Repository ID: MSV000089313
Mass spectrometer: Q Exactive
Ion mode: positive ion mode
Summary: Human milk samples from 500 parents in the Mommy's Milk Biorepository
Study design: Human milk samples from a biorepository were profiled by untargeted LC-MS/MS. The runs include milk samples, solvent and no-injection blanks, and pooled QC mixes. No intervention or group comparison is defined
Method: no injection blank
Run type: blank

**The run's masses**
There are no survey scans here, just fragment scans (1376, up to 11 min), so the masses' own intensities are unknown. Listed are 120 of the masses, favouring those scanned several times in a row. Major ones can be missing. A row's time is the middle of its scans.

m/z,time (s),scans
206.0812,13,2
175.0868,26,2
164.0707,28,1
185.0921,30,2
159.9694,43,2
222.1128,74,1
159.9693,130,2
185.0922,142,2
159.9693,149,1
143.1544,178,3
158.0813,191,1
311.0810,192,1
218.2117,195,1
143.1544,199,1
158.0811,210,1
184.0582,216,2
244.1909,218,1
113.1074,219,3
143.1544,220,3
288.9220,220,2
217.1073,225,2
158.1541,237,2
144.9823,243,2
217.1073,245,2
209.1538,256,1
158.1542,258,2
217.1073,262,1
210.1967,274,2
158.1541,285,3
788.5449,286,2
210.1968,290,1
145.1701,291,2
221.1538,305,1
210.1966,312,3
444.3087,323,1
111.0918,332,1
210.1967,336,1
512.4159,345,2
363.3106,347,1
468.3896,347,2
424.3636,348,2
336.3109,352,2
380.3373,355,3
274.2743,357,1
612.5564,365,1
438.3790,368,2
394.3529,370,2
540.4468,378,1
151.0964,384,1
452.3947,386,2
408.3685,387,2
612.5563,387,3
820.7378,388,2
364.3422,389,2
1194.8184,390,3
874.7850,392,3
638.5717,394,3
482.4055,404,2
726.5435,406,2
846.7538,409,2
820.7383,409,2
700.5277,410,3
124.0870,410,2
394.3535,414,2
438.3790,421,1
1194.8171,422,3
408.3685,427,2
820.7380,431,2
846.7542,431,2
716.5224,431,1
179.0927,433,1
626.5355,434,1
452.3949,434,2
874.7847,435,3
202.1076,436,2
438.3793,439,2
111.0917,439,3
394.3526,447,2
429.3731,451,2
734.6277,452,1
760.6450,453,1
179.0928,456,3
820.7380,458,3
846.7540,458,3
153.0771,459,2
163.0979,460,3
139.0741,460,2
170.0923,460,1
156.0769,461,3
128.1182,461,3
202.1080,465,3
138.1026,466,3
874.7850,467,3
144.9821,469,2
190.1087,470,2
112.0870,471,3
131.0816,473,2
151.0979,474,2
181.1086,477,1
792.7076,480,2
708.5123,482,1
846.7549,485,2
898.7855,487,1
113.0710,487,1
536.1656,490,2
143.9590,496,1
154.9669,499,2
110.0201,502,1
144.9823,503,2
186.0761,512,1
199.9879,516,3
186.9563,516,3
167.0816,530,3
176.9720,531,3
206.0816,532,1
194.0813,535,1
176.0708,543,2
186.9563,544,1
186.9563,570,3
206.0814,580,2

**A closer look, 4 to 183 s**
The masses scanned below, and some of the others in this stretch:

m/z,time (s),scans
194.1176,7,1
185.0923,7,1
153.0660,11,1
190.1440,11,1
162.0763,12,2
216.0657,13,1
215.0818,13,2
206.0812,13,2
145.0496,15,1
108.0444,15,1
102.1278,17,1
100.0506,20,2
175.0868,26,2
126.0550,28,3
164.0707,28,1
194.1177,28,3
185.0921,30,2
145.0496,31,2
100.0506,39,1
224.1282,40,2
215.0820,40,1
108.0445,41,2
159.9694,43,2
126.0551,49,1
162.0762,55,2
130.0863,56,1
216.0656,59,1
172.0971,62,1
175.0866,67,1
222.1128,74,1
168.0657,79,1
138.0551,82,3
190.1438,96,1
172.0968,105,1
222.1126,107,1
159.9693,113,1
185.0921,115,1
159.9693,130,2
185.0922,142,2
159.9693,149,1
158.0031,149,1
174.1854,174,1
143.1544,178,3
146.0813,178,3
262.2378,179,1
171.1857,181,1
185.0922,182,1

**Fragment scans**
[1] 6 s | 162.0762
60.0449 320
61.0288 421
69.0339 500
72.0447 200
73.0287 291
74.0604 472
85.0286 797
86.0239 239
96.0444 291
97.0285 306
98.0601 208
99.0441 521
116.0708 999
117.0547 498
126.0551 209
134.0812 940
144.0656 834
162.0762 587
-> Ion formula C6H12NO4+; adduct and structure open. Confidence 1.00.

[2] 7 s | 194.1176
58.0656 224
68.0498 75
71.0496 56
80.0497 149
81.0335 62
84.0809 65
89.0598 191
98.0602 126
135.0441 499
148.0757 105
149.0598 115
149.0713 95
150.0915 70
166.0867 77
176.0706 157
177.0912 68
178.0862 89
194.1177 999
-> Ion formula C11H16NO2+; adduct and structure open. Confidence 0.99.
Chance of each structure: 21% (3-carboxyphenyl)methyl-trimethylazanium, C[N+](C)(C)Cc1cccc(C(=O)O)c1 as [M]+; 15% (4-carboxyphenyl)methyl-trimethylazanium, C[N+](C)(C)Cc1ccc(C(=O)O)cc1 as [M]+; 8% 1,3-Benzodioxolylbutanamine, CCC(N)Cc1ccc2c(c1)OCO2 as [M+H]+; 3% C[N+](C)(C)Cc1ccc2c(c1)OCO2 as [M]+ (in silico); 53% other

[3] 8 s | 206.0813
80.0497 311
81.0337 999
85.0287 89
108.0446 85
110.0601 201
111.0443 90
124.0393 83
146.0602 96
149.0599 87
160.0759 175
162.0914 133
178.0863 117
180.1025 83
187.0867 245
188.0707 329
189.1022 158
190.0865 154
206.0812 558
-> Ion formula C11H12NO3+; adduct and structure open. Confidence 1.00.

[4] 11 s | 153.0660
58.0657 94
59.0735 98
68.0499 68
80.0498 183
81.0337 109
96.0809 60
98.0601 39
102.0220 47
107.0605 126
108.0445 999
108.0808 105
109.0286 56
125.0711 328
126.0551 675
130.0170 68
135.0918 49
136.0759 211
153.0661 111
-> C7H9N2O2+; most likely C7H8N2O2 as [M+H]+. No structure assigned. Confidence 0.85.

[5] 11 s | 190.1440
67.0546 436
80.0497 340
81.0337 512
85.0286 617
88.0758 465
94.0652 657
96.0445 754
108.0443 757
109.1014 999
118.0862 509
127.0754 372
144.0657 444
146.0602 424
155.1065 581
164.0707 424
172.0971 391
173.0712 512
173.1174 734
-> Ion formula C9H20NO3+; adduct and structure open. Confidence 0.97.

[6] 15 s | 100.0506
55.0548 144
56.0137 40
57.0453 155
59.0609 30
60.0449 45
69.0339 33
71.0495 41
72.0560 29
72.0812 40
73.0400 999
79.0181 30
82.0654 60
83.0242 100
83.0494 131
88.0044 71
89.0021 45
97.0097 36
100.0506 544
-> C3H6N3O+; most likely C3H5N3O as [M+H]+. No structure assigned. Confidence 0.98.
Chance of each structure for C3H5N3O [M+H]+: 13% cyanomethylurea, N#CCNC(N)=O; 7% 5-amino-1H-imidazol-4-ol, Nc1[nH]cnc1O; 6% N=C1OC(=N)C1N (in silico); 5% 4-amino-1,3-dihydroimidazol-2-one, Nc1c[nH]c(=O)[nH]1; 5% 2,5-dihydro-1H-1,3,5-triazin-6-one, O=C1NC=NCN1; 64% other

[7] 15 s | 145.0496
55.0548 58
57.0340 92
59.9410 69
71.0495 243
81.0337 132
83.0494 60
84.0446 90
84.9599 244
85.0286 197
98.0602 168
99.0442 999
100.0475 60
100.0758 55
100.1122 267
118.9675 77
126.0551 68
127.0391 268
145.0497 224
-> Ion formula C6H9O4+; adduct and structure open. Confidence 1.00.

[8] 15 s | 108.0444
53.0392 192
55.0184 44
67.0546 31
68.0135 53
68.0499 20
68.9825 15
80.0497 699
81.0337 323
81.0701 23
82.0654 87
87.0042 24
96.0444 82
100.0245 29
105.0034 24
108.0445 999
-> Ion formula C6H6NO+; adduct and structure open. Confidence 0.99.
Chance of each structure: 18% 3-amino-4-hydroxycyclohexa-2,5-dien-1-one, NC1=CC(=O)C=CC1O as [M+H-H2O]+; 5% Pyridine-3-carbaldehyde, O=Cc1cccnc1 as [M+H]+; 77% other

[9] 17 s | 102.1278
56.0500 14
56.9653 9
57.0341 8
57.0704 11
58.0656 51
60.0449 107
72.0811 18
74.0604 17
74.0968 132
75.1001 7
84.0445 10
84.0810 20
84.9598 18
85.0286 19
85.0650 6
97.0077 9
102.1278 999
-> C6H16N+; most likely C6H15N as [M+H]+. No structure assigned. Confidence 0.96. Likely class: Organonitrogen compounds.
Chance of each structure for C6H15N [M+H]+: 44% Triethylamine, CCN(CC)CC; 56% other

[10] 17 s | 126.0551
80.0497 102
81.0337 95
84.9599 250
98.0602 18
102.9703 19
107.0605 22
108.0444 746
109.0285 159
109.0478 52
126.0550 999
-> C6H8NO2+; most likely C6H7NO2 as [M+H]+. No structure assigned. Confidence 0.96. Likely class: Phenols.
Chance of each structure for C6H7NO2 [M+H]+: 6% 4-aminobenzene-1,3-diol, Nc1ccc(O)cc1O; 6% 4-Aminocatechol, Nc1ccc(O)c(O)c1; 6% 3-aminobenzene-1,2-diol, Nc1cccc(O)c1O; 5% 2-aminobenzene-1,3-diol, Nc1c(O)cccc1O; 4% aminohydroquinone, Nc1cc(O)ccc1O; 73% other

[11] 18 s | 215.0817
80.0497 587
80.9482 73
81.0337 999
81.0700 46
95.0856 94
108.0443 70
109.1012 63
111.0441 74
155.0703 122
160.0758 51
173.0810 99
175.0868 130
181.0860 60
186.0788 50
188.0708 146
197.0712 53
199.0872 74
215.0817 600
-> Ion formula C12H11N2O2+; adduct and structure open. Confidence 0.98.

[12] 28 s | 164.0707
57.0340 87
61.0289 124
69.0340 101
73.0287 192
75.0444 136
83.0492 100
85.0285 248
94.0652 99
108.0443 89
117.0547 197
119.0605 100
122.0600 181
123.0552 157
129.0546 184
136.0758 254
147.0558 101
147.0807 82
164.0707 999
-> C9H10NO2+; most likely C9H9NO2 as [M+H]+. No structure assigned. Confidence 0.92.
Chance of each structure for C9H9NO2 [M+H]+: 35% 4-Acetamidobenzaldehyde, CC(=O)Nc1ccc(C=O)cc1; 7% 8-methyl-3,4-dihydropyrano[2,3-c]pyridin-2-one, Cc1nccc2c1OC(=O)CC2; 4% 7-amino-4H-chromen-3-one, Nc1ccc2c(c1)OCC(=O)C2; 54% other

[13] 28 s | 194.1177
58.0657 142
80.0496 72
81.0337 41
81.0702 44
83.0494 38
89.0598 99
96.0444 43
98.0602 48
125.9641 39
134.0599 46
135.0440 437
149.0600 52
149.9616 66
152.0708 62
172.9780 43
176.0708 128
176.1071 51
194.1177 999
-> Ion formula C11H16NO2+; adduct and structure open. Confidence 0.97.

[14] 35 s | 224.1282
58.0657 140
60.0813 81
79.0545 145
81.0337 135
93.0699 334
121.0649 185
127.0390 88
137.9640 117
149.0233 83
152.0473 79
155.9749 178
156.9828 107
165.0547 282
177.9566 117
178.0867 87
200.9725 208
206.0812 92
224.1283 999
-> Ion formula C12H18NO3+; adduct and structure open. Confidence 1.00.

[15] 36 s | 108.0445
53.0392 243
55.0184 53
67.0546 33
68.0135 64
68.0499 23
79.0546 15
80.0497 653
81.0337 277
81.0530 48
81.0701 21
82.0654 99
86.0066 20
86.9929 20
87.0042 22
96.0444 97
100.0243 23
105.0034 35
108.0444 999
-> Ion formula C6H6NO+; adduct and structure open. Confidence 0.99.
Chance of each structure: 9% 3-amino-4-hydroxycyclohexa-2,5-dien-1-one, NC1=CC(=O)C=CC1O as [M+H-H2O]+; 5% Pyridine-3-carbaldehyde, O=Cc1cccnc1 as [M+H]+; 86% other

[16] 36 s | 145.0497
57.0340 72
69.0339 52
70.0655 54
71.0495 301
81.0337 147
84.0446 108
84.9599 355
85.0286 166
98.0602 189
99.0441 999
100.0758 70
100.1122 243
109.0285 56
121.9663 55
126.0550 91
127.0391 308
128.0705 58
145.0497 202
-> Ion formula C6H9O4+; adduct and structure open. Confidence 1.00.

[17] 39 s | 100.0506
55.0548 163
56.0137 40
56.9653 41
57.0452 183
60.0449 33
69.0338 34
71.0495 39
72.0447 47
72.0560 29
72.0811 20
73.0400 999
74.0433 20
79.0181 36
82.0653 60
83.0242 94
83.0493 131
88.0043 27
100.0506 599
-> C3H6N3O+; most likely C3H5N3O as [M+H]+. No structure assigned. Confidence 0.98.
Chance of each structure for C3H5N3O [M+H]+: 13% cyanomethylurea, N#CCNC(N)=O; 7% 5-amino-1H-imidazol-4-ol, Nc1[nH]cnc1O; 6% N=C1OC(=N)C1N (in silico); 5% 4-amino-1,3-dihydroimidazol-2-one, Nc1c[nH]c(=O)[nH]1; 5% 2,5-dihydro-1H-1,3,5-triazin-6-one, O=C1NC=NCN1; 64% other

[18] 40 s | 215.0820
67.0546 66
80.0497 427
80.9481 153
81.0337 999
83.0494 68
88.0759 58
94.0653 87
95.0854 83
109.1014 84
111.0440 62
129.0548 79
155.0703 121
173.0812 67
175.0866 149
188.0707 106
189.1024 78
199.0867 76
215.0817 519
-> Ion formula C12H11N2O2+; adduct and structure open. Confidence 0.98.

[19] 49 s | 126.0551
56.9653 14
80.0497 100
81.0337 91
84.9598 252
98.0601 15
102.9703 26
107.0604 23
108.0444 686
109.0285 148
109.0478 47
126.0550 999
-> C6H8NO2+; most likely C6H7NO2 as [M+H]+. No structure assigned. Confidence 0.96. Likely class: Phenols.
Chance of each structure for C6H7NO2 [M+H]+: 6% 4-aminobenzene-1,3-diol, Nc1ccc(O)cc1O; 6% 4-Aminocatechol, Nc1ccc(O)c(O)c1; 6% 3-aminobenzene-1,2-diol, Nc1cccc(O)c1O; 5% 2-aminobenzene-1,3-diol, Nc1c(O)cccc1O; 4% aminohydroquinone, Nc1cc(O)ccc1O; 73% other

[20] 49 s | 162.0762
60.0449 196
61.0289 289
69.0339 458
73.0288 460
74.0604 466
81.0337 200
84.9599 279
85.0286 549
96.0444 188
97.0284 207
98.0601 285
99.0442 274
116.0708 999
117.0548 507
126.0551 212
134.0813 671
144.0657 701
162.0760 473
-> Ion formula C6H12NO4+; adduct and structure open. Confidence 1.00.

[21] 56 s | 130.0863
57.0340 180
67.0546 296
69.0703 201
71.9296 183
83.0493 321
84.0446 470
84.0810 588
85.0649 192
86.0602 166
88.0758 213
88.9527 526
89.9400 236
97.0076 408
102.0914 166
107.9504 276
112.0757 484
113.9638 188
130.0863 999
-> Ion formula C6H12NO2+; adduct and structure open. Confidence 1.00.
Chance of each structure for C6H11NO2 [M+H]+: 19% Nipecotic acid, O=C(O)C1CCCNC1; 6% Isonipecotic acid, O=C(O)C1CCNCC1; 4% 3-(hydroxymethyl)-3-methylpyrrolidin-2-one, CC1(CO)CCNC1=O; 71% other

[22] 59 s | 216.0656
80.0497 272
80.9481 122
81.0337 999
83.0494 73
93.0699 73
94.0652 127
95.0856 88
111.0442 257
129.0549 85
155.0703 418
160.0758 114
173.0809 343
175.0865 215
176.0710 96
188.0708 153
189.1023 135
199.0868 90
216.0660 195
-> Ion formula C12H10NO3+; adduct and structure open. This ion alone may not settle the call. Confidence 0.95.

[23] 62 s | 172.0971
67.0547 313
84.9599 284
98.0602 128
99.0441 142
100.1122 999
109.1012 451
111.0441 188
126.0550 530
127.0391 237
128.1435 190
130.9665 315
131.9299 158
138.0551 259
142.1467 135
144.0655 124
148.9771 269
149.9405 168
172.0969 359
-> Ion formula C8H14NO3+; adduct and structure open. Confidence 0.97.

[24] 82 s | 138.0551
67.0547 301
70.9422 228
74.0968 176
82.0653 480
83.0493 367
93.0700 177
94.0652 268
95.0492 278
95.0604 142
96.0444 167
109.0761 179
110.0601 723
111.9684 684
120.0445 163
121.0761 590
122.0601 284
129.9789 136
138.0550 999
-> Ion formula C7H8NO2+; adduct and structure open. Confidence 0.99.

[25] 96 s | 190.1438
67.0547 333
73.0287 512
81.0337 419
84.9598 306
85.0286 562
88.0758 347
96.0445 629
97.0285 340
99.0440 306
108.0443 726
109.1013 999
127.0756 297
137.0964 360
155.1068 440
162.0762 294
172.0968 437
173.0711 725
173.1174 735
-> Ion formula C9H20NO3+; adduct and structure open. Confidence 0.99.

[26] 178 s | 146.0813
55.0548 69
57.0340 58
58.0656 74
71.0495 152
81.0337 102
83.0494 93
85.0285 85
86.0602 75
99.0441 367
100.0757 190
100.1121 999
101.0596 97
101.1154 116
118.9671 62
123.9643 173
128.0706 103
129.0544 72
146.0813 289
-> Mass differences fit H2O to 128.0706, CH2O2 to 100.0757, C2H5NO2 to 71.0495. Ion formula C6H12NO3+; adduct and structure open.

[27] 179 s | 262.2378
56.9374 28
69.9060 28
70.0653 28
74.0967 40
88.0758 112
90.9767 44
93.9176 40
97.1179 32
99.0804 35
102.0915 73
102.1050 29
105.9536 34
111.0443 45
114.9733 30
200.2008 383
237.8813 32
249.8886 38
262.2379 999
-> C14H32NO3+; most likely C14H31NO3 as [M+H]+. No structure assigned. Confidence 0.89.
Chance of each structure: 35% 2-[2-(2-hydroxyethoxy)ethyl-octylamino]ethanol, CCCCCCCCN(CCO)CCOCCO as [M+H]+; 6% 13-methoxytridecanoic acid, COCCCCCCCCCCCCC(=O)O as [M+NH4]+; 4% 2-[ethyl-[2-(2-hydroxyethoxy)octyl]amino]ethanol, CCCCCCC(CN(CC)CCO)OCCO as [M+H]+; 55% other

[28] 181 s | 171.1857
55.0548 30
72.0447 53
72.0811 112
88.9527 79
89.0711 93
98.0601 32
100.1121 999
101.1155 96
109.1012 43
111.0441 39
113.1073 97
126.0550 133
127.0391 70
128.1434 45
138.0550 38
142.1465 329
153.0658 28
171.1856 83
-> C10H23N2+; most likely C10H22N2 as [M+H]+. No structure assigned. Confidence 0.90.

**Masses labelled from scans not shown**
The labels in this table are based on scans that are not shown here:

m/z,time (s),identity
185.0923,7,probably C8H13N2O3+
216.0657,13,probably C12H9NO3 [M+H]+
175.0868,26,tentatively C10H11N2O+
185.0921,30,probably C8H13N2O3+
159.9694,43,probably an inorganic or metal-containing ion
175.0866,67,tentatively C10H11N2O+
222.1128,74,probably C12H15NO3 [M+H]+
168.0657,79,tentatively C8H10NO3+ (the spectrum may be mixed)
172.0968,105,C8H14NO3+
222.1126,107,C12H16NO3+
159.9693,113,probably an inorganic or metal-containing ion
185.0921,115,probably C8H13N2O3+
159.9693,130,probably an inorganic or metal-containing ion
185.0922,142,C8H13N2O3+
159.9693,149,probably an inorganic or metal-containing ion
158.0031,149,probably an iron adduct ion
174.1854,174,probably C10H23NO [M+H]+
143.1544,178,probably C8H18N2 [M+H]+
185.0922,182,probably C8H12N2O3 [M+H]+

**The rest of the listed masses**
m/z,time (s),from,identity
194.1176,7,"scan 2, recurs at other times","C11H16NO2+ (perhaps background, or a peak's tail)"
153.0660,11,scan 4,probably C7H8N2O2 [M+H]+
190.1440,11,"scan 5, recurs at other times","C9H20NO3+ (perhaps background, or a peak's tail)"
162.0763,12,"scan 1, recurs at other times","C6H12NO4+ (perhaps background, or a peak's tail)"
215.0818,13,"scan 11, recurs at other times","C12H11N2O2+ (perhaps background, or a peak's tail)"
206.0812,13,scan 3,C11H12NO3+
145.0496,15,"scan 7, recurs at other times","C6H9O4+ (perhaps background, or a peak's tail)"
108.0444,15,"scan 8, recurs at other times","C6H6NO+ (perhaps background, or a peak's tail)"
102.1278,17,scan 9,probably C6H15N [M+H]+
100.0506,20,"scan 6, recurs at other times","probably C3H5N3O [M+H]+ (perhaps background, or a peak's tail)"
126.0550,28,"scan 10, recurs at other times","probably C6H7NO2 [M+H]+ (perhaps background, or a peak's tail)"
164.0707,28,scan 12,probably C9H9NO2 [M+H]+
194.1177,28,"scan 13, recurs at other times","C11H16NO2+ (perhaps background, or a peak's tail)"
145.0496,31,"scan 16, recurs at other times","C6H9O4+ (perhaps background, or a peak's tail)"
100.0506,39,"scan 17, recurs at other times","probably C3H5N3O [M+H]+ (perhaps background, or a peak's tail)"
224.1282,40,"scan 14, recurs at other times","C12H18NO3+ (perhaps background, or a peak's tail)"
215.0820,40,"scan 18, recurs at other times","C12H11N2O2+ (perhaps background, or a peak's tail)"
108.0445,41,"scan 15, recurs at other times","C6H6NO+ (perhaps background, or a peak's tail)"
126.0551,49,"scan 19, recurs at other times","probably C6H7NO2 [M+H]+ (perhaps background, or a peak's tail)"
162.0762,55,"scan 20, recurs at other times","C6H12NO4+ (perhaps background, or a peak's tail)"
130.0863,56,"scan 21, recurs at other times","C6H12NO2+ (perhaps background, or a peak's tail)"
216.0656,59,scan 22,probably C12H10NO3+
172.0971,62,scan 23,C8H14NO3+
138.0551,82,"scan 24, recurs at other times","C7H8NO2+ (perhaps background, or a peak's tail)"
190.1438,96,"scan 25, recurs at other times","C9H20NO3+ (perhaps background, or a peak's tail)"
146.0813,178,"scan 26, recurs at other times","probably C6H12NO3+ (perhaps background, or a peak's tail)"
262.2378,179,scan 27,probably C14H31NO3 [M+H]+
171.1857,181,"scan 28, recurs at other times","probably C10H22N2 [M+H]+ (perhaps background, or a peak's tail)"